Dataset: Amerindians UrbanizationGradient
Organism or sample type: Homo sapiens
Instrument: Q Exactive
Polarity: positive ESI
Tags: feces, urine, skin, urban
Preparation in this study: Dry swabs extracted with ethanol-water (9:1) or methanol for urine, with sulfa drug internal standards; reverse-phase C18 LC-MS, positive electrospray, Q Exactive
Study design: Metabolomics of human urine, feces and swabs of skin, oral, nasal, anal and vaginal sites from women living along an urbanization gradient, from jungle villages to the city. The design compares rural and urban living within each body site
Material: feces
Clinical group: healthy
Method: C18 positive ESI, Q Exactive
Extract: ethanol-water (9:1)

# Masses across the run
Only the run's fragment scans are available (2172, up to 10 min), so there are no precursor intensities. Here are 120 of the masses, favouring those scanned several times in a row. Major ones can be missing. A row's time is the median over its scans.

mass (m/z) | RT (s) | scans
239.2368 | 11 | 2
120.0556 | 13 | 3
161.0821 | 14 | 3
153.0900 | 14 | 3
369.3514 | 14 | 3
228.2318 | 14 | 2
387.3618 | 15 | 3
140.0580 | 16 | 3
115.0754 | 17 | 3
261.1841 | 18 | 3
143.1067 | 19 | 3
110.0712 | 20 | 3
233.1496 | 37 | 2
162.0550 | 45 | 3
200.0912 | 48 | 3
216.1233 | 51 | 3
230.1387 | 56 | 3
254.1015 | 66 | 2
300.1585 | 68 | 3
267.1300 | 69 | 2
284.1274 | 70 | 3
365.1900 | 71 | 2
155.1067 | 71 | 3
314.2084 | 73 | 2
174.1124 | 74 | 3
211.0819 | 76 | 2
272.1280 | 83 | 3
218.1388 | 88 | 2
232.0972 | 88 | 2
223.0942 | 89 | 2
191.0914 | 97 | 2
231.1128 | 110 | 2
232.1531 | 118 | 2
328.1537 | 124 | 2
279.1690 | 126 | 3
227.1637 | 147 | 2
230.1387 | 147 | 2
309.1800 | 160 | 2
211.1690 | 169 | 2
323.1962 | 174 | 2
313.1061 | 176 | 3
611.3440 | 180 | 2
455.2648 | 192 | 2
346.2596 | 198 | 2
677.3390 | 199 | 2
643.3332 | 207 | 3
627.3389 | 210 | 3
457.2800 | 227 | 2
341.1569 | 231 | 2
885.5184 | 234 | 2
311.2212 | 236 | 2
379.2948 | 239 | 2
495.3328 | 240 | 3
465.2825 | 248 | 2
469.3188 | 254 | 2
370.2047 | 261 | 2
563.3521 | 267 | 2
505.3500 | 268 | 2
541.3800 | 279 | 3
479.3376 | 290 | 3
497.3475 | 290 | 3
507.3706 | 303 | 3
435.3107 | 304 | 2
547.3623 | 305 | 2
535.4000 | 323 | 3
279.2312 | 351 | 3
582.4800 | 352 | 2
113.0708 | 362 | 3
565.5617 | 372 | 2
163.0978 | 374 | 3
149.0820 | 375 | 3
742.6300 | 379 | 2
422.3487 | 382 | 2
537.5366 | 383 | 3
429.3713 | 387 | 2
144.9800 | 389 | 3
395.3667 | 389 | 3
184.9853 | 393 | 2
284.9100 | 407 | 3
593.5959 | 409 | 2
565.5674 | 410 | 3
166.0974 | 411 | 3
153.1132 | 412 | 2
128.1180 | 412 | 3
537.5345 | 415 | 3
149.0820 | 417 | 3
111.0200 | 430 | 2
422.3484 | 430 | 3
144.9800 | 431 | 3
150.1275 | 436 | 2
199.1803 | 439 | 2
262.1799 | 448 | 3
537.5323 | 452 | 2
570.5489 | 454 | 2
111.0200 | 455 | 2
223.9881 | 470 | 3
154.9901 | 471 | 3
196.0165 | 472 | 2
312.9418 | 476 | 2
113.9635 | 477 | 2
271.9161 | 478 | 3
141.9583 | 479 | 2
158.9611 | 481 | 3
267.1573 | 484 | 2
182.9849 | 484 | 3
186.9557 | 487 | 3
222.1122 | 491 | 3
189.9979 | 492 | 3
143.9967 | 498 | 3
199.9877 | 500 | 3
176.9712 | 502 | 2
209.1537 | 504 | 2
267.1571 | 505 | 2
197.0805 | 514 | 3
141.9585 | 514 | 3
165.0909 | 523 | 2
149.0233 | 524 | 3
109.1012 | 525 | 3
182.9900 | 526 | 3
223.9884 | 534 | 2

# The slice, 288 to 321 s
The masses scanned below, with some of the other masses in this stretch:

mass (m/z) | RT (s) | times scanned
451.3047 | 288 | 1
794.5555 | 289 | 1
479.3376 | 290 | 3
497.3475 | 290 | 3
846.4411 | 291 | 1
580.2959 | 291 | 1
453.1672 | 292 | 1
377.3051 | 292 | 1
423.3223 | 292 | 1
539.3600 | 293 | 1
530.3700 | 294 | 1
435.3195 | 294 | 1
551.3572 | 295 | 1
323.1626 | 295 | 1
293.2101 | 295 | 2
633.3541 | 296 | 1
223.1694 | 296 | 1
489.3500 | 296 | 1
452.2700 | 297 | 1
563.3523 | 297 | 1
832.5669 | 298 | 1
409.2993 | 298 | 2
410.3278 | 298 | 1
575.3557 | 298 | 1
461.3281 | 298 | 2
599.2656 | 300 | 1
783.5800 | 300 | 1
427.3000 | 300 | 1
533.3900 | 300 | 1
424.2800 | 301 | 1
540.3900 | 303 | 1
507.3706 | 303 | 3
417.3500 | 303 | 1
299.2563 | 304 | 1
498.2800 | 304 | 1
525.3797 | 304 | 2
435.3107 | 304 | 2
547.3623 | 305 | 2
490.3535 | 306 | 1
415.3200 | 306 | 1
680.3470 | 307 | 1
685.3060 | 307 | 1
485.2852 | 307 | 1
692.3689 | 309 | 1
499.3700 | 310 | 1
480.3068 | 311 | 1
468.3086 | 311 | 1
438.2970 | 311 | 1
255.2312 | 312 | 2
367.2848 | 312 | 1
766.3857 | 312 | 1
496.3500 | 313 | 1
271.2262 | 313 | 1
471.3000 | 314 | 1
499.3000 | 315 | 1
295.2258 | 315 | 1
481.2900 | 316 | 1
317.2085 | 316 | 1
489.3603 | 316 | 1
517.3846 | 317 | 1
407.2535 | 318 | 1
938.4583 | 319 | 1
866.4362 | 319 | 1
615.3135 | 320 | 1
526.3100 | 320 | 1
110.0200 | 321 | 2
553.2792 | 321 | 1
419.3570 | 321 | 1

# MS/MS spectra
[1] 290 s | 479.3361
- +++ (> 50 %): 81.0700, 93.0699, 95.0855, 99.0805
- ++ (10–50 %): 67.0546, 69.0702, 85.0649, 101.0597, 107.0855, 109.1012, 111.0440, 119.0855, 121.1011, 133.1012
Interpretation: Likely formula C28H46O6 ([M+H]+, ion C28H47O6+).
Peak formulas, by exact mass:
- 133.1012 C10H13+
- 121.1011 C9H13+
- 119.0855 C9H11+
- 111.0440 C6H7O2+
- 109.1012 C8H13+
- 107.0855 C8H11+
- 101.0597 C5H9O2+
- 99.0805 C6H11O+
- 95.0855 C7H11+
- 93.0699 C7H9+
- 85.0649 C5H9O+
- 81.0700 C6H9+
- 69.0702 C5H9+
- 67.0546 C5H7+

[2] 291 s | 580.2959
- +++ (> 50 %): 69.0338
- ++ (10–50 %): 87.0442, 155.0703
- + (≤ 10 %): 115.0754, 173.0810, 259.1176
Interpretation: Likely formula C26H42O13 ([M+NH4]+, ion C26H46NO13+). Class: Carboxylic acids and derivatives.
Peak formulas, by exact mass:
- 259.1176 C12H19O6+
- 173.0810 C8H13O4+
- 155.0703 C8H11O3+
- 115.0754 C6H11O2+
- 87.0442 C4H7O2+
- 69.0338 C4H5O+
Chance of each structure for C26H42O13 [M+NH4]+:
- 0.21 CCOC(=O)CC(C)OC(=O)CC(C)OC(=O)CC(C)OC(=O)CC(C)OC(=O)CC(C)OC(=O)CC(C)O (in silico)
- 0.79 none of these

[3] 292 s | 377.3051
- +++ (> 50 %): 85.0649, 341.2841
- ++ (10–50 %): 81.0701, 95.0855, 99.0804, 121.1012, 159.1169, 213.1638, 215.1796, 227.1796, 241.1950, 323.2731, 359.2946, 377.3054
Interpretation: The ion is C24H41O3+. Class: Steroids and steroid derivatives.
Peak formulas, by exact mass:
- 377.3054 C24H41O3+ precursor
- 359.2946 C24H39O2+ loss of H2O
- 341.2841 C24H37O+ loss of 2 H2O
- 323.2731 C24H35+ loss of 3 H2O
- 215.1796 C16H23+
- 159.1169 C12H15+
- 121.1012 C9H13+
- 99.0804 C6H11O+
- 95.0855 C7H11+
- 85.0649 C5H9O+
- 81.0701 C6H9+

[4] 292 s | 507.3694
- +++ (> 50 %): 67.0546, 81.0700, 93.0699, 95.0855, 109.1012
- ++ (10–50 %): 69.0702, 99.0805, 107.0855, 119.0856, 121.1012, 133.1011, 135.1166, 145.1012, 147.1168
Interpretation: The ion is C30H51O6+.
Peak formulas, by exact mass:
- 147.1168 C11H15+
- 145.1012 C11H13+
- 135.1166 C10H15+
- 133.1011 C10H13+
- 121.1012 C9H13+
- 119.0856 C9H11+
- 109.1012 C8H13+
- 107.0855 C8H11+
- 99.0805 C6H11O+
- 95.0855 C7H11+
- 93.0699 C7H9+
- 81.0700 C6H9+
- 69.0702 C5H9+
- 67.0546 C5H7+

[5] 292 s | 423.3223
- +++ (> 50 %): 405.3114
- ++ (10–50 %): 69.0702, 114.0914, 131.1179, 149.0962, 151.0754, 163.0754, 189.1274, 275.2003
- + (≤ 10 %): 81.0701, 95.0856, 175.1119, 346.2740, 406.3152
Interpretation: The ion is C24H43N2O4+.
Peak formulas, by exact mass:
- 405.3114 C24H41N2O3+ loss of H2O
- 346.2740 C22H36NO2+ loss of C2H7NO2
- 275.2003 C18H27O2+
- 189.1274 C13H17O+
- 175.1119 C12H15O+
- 163.0754 C10H11O2+
- 151.0754 C9H11O2+
- 149.0962 C10H13O+
- 131.1179 C6H15N2O+
- 114.0914 C6H12NO+
- 95.0856 C7H11+
- 81.0701 C6H9+
- 69.0702 C5H9+

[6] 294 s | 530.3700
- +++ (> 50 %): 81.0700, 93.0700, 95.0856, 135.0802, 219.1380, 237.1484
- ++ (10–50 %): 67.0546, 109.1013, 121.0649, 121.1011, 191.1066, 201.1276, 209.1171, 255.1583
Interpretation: Best ion formula, uncertain: C28H52NO8+.
Peak formulas, by exact mass:
- 255.1583 C14H23O4+
- 237.1484 C14H21O3+
- 219.1380 C14H19O2+
- 209.1171 C12H17O3+
- 201.1276 C14H17O+
- 191.1066 C12H15O2+
- 135.0802 C9H11O+
- 121.1011 C9H13+
- 121.0649 C8H9O+
- 109.1013 C8H13+
- 95.0856 C7H11+
- 93.0700 C7H9+
- 81.0700 C6H9+
- 67.0546 C5H7+

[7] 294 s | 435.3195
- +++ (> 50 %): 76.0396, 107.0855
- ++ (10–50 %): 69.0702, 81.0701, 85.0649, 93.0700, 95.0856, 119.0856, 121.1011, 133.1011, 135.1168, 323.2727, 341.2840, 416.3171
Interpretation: Small ions: 135.1168 C10H15+, 133.1011 C10H13+, 121.1011 C9H13+, 119.0856 C9H11+, 107.0855 C8H11+, 95.0856 C7H11+, 93.0700 C7H9+, 85.0649 C5H9O+, 81.0701 C6H9+, 76.0396 C2H6NO2+, 69.0702 C5H9+. Tentative formulas, best first: C25H43N2O4+ 0.13.

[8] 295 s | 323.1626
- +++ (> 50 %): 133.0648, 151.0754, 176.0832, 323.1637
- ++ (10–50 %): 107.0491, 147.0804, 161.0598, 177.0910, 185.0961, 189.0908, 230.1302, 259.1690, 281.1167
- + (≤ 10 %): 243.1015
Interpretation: Precursor loses C3H6 to 281.1167. Small ions: 107.0491 C7H7O+. Tentative formulas, best first: C21H23O3+ 0.47.

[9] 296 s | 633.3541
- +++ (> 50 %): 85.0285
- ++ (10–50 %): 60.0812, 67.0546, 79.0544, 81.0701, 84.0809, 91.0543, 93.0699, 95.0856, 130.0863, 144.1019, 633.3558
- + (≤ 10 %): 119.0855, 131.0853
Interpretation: Small ions: 144.1019 C7H14NO2+, 131.0853 C10H11+, 130.0863 C6H12NO2+, 119.0855 C9H11+, 95.0856 C7H11+, 93.0699 C7H9+, 91.0543 C7H7+, 85.0285 C4H5O2+, 84.0809 C5H10N+, 81.0701 C6H9+, 79.0544 C6H7+, 67.0546 C5H7+, 60.0812 C3H10N+. Commonly read as 85.0285 (the acylcarnitine marker), though other structures fit.

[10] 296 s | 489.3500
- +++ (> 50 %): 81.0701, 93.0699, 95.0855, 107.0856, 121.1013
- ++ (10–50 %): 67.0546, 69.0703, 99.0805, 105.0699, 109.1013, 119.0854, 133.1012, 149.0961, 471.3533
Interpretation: Small ions: 149.0961 C10H13O+, 133.1012 C10H13+, 121.1013 C9H13+, 119.0854 C9H11+, 109.1013 C8H13+, 107.0856 C8H11+, 105.0699 C8H9+, 99.0805 C6H11O+, 95.0855 C7H11+, 93.0699 C7H9+, 81.0701 C6H9+, 69.0703 C5H9+, 67.0546 C5H7+.

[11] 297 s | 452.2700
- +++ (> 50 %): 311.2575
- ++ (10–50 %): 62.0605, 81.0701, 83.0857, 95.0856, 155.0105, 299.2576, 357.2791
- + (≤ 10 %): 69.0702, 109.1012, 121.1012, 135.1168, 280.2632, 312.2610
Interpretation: Small ions: 135.1168 C10H15+, 121.1012 C9H13+, 109.1012 C8H13+, 95.0856 C7H11+, 83.0857 C6H11+, 81.0701 C6H9+, 69.0702 C5H9+, 62.0605 C2H8NO+.

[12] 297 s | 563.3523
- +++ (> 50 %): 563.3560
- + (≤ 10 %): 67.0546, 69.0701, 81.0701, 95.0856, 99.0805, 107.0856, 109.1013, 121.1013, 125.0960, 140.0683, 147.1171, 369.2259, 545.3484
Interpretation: Small ions: 147.1171 C11H15+, 125.0960 C8H13O+, 121.1013 C9H13+, 109.1013 C8H13+, 107.0856 C8H11+, 99.0805 C6H11O+, 95.0856 C7H11+, 81.0701 C6H9+, 69.0701 C5H9+, 67.0546 C5H7+. Tentative formulas, best first: C27H51N2O10+ 0.19.

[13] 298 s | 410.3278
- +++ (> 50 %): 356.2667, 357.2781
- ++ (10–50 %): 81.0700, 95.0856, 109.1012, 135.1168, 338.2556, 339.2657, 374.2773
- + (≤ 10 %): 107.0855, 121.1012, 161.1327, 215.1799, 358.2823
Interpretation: [M+NH4]+ of C24H40O4; probably Deoxycholic acid, CC(CCC(=O)O)C1CCC2C3CCC4CC(O)CCC4(C)C3CC(O)C12C or a near isomer. Class: Steroids and steroid derivatives.
Peak formulas, by exact mass:
- 357.2781 C24H37O2+ loss of 2 H2O + NH3
- 215.1799 C16H23+
- 161.1327 C12H17+
- 135.1168 C10H15+
- 121.1012 C9H13+
- 109.1012 C8H13+
- 107.0855 C8H11+
- 95.0856 C7H11+
- 81.0700 C6H9+
Chance of each structure for C24H40O4 [M+NH4]+:
- 0.39 Deoxycholic acid, CC(CCC(=O)O)C1CCC2C3CCC4CC(O)CCC4(C)C3CC(O)C12C
- 0.08 Hyodeoxycholic acid, CC(CCC(=O)O)C1CCC2C3CC(O)C4CC(O)CCC4(C)C3CCC12C
- 0.08 ChenoDeoxyCholic acid, CC(CCC(=O)O)C1CCC2C3C(O)CC4CC(O)CCC4(C)C3CCC12C
- 0.04 CC(CCC(=O)O)C1CCC2C3CCC4CC(O)CCC4(C)C3C(O)CC12C
- 0.04 11beta,12beta-Dihydroxy-5beta-cholan-24-oic Acid, CC(CCC(=O)O)C1CCC2C3CCC4CCCCC4(C)C3C(O)C(O)C12C
- 0.37 none of these

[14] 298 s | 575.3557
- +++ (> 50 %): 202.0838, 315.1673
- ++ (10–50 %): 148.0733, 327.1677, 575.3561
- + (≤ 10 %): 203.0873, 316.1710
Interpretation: Best ion formula, uncertain: C31H52NaO8+. Another ion of the same compound would help confirm this.

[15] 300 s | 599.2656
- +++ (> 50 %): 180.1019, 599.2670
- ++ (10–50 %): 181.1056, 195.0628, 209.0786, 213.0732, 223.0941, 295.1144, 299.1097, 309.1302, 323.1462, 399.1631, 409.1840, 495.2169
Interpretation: Likely formula C27H44O13 ([M+Na]+, ion C27H44NaO13+). Class: Carboxylic acids and derivatives. Another ion of the same compound would help confirm this.
Peak formulas, by exact mass:
- 599.2670 C27H44NaO13+ precursor
- 399.1631 C17H28NaO9+
- 323.1462 C15H24NaO6+
- 309.1302 C14H22NaO6+
- 299.1097 C12H20NaO7+
- 295.1144 C13H20NaO6+
- 223.0941 C10H16NaO4+
- 213.0732 C8H14NaO5+
- 209.0786 C9H14NaO4+
- 195.0628 C8H12NaO4+

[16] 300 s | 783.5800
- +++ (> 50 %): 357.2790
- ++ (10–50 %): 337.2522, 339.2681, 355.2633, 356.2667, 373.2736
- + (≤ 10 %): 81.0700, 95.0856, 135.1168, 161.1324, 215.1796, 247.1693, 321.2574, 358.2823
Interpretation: Best ion formula, uncertain: C48H79O8+.
Peak formulas, by exact mass:
- 373.2736 C24H37O3+
- 357.2790 C24H37O2+
- 355.2633 C24H35O2+
- 339.2681 C24H35O+
- 337.2522 C24H33O+
- 321.2574 C24H33+
- 247.1693 C16H23O2+
- 215.1796 C16H23+
- 161.1324 C12H17+
- 135.1168 C10H15+
- 95.0856 C7H11+
- 81.0700 C6H9+
Chance of each structure for C48H78O8 [M+H]+:
- 0.08 CC(CCC(=O)O)C1CCC2C3C(O)CC4CC(OC(=O)CCC(C)C5CCC6C7C(O)CC8CC(O)CCC8(C)C7CC(O)C56C)CCC4(C)C3CCC12C
- 0.03 CC(CCC(=O)OC1CCC2(C)C(C1)CC(O)C1C2CC(O)C2(C)C(C(C)CCC(=O)O)CCC12)C1CCC2C3CCC4CC(O)CCC4(C)C3CC(O)C12C
- 0.89 none of these

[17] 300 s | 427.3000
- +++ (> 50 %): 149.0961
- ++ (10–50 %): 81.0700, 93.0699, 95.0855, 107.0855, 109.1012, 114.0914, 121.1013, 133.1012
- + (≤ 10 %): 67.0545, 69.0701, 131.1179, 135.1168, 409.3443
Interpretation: Small ions: 149.0961 C10H13O+, 135.1168 C10H15+, 133.1012 C10H13+, 131.1179 C6H15N2O+, 121.1013 C9H13+, 114.0914 C6H12NO+, 109.1012 C8H13+, 107.0855 C8H11+, 95.0855 C7H11+, 93.0699 C7H9+, 81.0700 C6H9+, 69.0701 C5H9+, 67.0545 C5H7+.

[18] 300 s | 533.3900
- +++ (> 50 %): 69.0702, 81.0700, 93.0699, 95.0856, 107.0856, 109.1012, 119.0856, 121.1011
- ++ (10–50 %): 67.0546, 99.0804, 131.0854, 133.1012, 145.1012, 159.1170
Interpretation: Small ions: 159.1170 C12H15+, 145.1012 C11H13+, 133.1012 C10H13+, 131.0854 C10H11+, 121.1011 C9H13+, 119.0856 C9H11+, 109.1012 C8H13+, 107.0856 C8H11+, 99.0804 C6H11O+, 95.0856 C7H11+, 93.0699 C7H9+, 81.0700 C6H9+, 69.0702 C5H9+, 67.0546 C5H7+. Tentative formulas, best first: C26H53N4O7+ 0.22.

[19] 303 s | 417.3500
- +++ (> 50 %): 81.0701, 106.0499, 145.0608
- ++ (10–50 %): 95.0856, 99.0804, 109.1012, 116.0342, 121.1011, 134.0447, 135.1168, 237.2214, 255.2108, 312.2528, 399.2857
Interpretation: Small ions: 145.0608 C5H9N2O3+, 135.1168 C10H15+, 121.1011 C9H13+, 116.0342 C4H6NO3+, 109.1012 C8H13+, 106.0499 C3H8NO3+, 99.0804 C6H11O+, 95.0856 C7H11+, 81.0701 C6H9+.

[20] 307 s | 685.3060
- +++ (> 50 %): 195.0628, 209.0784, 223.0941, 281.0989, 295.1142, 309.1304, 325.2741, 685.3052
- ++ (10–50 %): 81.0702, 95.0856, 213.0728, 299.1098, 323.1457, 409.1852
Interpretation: Small ions: 95.0856 C7H11+, 81.0702 C6H9+.

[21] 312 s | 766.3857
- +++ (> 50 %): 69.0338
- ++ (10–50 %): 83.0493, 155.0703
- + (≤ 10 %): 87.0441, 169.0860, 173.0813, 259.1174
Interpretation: Best ion formula, uncertain: C35H60NO17+.
Peak formulas, by exact mass:
- 259.1174 C12H19O6+
- 173.0813 C8H13O4+
- 169.0860 C9H13O3+
- 155.0703 C8H11O3+
- 87.0441 C4H7O2+
- 83.0493 C5H7O+
- 69.0338 C4H5O+

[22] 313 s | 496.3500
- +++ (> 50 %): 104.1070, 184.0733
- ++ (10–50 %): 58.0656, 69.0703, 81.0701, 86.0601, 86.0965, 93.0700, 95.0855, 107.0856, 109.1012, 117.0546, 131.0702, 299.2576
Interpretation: Small ions: 131.0702 C6H11O3+, 117.0546 C5H9O3+, 109.1012 C8H13+, 107.0856 C8H11+, 104.1070 C5H14NO+, 95.0855 C7H11+, 93.0700 C7H9+, 86.0965 C5H12N+, 86.0601 C4H8NO+, 81.0701 C6H9+, 69.0703 C5H9+, 58.0656 C3H8N+. Commonly read as 104.1070 (choline), though other structures fit.

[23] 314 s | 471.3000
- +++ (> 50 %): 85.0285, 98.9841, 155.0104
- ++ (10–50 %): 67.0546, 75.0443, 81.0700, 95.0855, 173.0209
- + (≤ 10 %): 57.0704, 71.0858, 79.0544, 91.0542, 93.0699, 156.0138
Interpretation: Small ions: 95.0855 C7H11+, 93.0699 C7H9+, 91.0542 C7H7+, 85.0285 C4H5O2+, 81.0700 C6H9+, 79.0544 C6H7+, 75.0443 C3H7O2+, 71.0858 C5H11+, 67.0546 C5H7+, 57.0704 C4H9+.

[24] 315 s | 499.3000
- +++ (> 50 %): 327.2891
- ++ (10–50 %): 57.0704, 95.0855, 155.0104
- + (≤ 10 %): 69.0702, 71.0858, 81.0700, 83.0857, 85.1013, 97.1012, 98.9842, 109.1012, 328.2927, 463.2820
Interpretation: A weak lead: LPG 17:0, C23H47O9P, [M+H]+.
Peak formulas, by exact mass:
- 463.2820 C23H44O7P+ loss of 2 H2O
- 327.2891 C20H39O3+
- 155.0104 C3H8O5P+
- 109.1012 C8H13+
- 98.9842 H4O4P+
- 97.1012 C7H13+
- 95.0855 C7H11+
- 85.1013 C6H13+
- 83.0857 C6H11+
- 81.0700 C6H9+
- 71.0858 C5H11+
- 69.0702 C5H9+
- 57.0704 C4H9+

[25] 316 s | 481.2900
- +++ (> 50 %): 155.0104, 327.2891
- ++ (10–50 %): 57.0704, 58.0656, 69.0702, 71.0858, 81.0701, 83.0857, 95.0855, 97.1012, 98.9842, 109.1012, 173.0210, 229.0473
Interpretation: Elutes with scan 24, and together they fit one molecule, C23H47O9P, as [M+H]+ there and [M+H-H2O]+ here. Going by this scan only: A weak lead: LPG O-17:2, C23H45O8P, [M+H]+.
Peak formulas, by exact mass:
- 327.2891 C20H39O3+
- 229.0473 C6H14O7P+
- 173.0210 C3H10O6P+
- 155.0104 C3H8O5P+
- 109.1012 C8H13+
- 98.9842 H4O4P+
- 97.1012 C7H13+
- 95.0855 C7H11+
- 83.0857 C6H11+
- 81.0701 C6H9+
- 71.0858 C5H11+
- 69.0702 C5H9+
- 57.0704 C4H9+

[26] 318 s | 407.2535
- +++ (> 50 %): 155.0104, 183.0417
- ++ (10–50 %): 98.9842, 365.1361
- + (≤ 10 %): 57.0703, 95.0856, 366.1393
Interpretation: Small ions: 95.0856 C7H11+. Tentative formulas, best first: C20H40O6P+ 0.12.

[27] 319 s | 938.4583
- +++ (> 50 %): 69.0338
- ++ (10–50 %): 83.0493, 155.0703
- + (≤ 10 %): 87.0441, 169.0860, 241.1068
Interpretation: Small ions: 155.0703 C8H11O3+, 87.0441 C4H7O2+, 83.0493 C5H7O+, 69.0338 C4H5O+.

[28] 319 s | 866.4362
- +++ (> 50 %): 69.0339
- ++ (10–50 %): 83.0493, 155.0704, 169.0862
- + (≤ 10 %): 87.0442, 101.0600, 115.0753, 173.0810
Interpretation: Small ions: 155.0704 C8H11O3+, 87.0442 C4H7O2+, 83.0493 C5H7O+, 69.0339 C4H5O+.

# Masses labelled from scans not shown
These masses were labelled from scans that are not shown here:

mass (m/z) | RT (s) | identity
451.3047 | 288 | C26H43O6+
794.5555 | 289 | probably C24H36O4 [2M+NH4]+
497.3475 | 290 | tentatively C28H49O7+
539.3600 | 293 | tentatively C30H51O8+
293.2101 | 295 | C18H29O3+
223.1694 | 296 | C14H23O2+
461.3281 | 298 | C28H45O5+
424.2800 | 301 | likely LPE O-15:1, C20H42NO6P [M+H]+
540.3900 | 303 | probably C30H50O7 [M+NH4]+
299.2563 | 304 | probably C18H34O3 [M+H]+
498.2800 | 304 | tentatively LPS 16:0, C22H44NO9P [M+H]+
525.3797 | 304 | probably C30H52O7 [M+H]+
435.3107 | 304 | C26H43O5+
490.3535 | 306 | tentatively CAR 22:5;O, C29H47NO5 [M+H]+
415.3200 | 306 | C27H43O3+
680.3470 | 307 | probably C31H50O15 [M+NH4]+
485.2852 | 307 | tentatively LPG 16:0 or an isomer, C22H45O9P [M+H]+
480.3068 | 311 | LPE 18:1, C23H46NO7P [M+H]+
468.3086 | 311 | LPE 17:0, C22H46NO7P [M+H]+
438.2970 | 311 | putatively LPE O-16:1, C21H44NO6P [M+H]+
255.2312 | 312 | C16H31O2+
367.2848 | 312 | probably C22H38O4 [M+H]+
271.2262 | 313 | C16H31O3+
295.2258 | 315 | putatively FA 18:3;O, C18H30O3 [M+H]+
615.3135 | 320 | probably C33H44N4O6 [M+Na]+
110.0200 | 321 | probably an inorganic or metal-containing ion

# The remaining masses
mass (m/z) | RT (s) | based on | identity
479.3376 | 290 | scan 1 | probably C28H46O6 [M+H]+
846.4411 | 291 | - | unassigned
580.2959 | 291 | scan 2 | probably C26H42O13 [M+NH4]+
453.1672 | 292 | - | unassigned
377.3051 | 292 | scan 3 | C24H41O3+
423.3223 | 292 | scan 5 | C24H43N2O4+
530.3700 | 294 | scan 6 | tentatively C28H52NO8+
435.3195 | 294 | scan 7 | unassigned
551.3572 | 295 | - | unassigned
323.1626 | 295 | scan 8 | unassigned
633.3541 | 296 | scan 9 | unassigned
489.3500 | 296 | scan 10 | unassigned
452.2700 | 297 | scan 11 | unassigned
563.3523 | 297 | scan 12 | unassigned
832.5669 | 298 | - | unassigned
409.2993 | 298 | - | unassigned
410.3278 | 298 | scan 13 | likely Deoxycholic acid or an isomer, C24H40O4 [M+NH4]+
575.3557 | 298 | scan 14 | tentatively C31H52NaO8+
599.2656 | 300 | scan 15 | probably C27H44O13 [M+Na]+
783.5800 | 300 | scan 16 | tentatively C48H79O8+
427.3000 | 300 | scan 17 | unassigned
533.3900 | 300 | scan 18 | unassigned
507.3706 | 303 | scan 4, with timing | probably [M+H-H2O]+ of the molecule that gives 525.3797 (C30H52O7)
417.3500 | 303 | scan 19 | unassigned
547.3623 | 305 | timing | probably [M+Na]+ of the molecule that gives 525.3797 (C30H52O7)
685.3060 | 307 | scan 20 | unassigned
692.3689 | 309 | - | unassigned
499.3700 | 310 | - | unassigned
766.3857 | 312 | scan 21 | tentatively C35H60NO17+
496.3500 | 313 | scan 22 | unassigned
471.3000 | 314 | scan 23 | unassigned
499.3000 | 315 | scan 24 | tentatively LPG 17:0, C23H47O9P [M+H]+
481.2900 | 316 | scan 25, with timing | tentatively LPG O-17:2, C23H45O8P [M+H]+, though it may just be [M+H-H2O]+ of the molecule that gives 499.3000 (tentatively LPG 17:0)
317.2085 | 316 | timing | probably [M+Na]+ of the molecule that gives 295.2258 (putatively FA 18:3;O)
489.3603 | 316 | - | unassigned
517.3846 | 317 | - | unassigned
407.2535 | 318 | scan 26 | unassigned
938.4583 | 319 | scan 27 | unassigned
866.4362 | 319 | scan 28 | unassigned
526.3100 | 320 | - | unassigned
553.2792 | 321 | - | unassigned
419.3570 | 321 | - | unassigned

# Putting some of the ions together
- At 304 s, 3 masses probably come from one molecule, C30H52O7: 525.3797 [M+H]+, 547.3623 [M+Na]+ and 507.3706 [M+H-H2O]+.
- At 315 s, 2 masses probably come from one molecule, putatively FA 18:3;O (C18H30O3): 295.2258 [M+H]+ and 317.2085 [M+Na]+.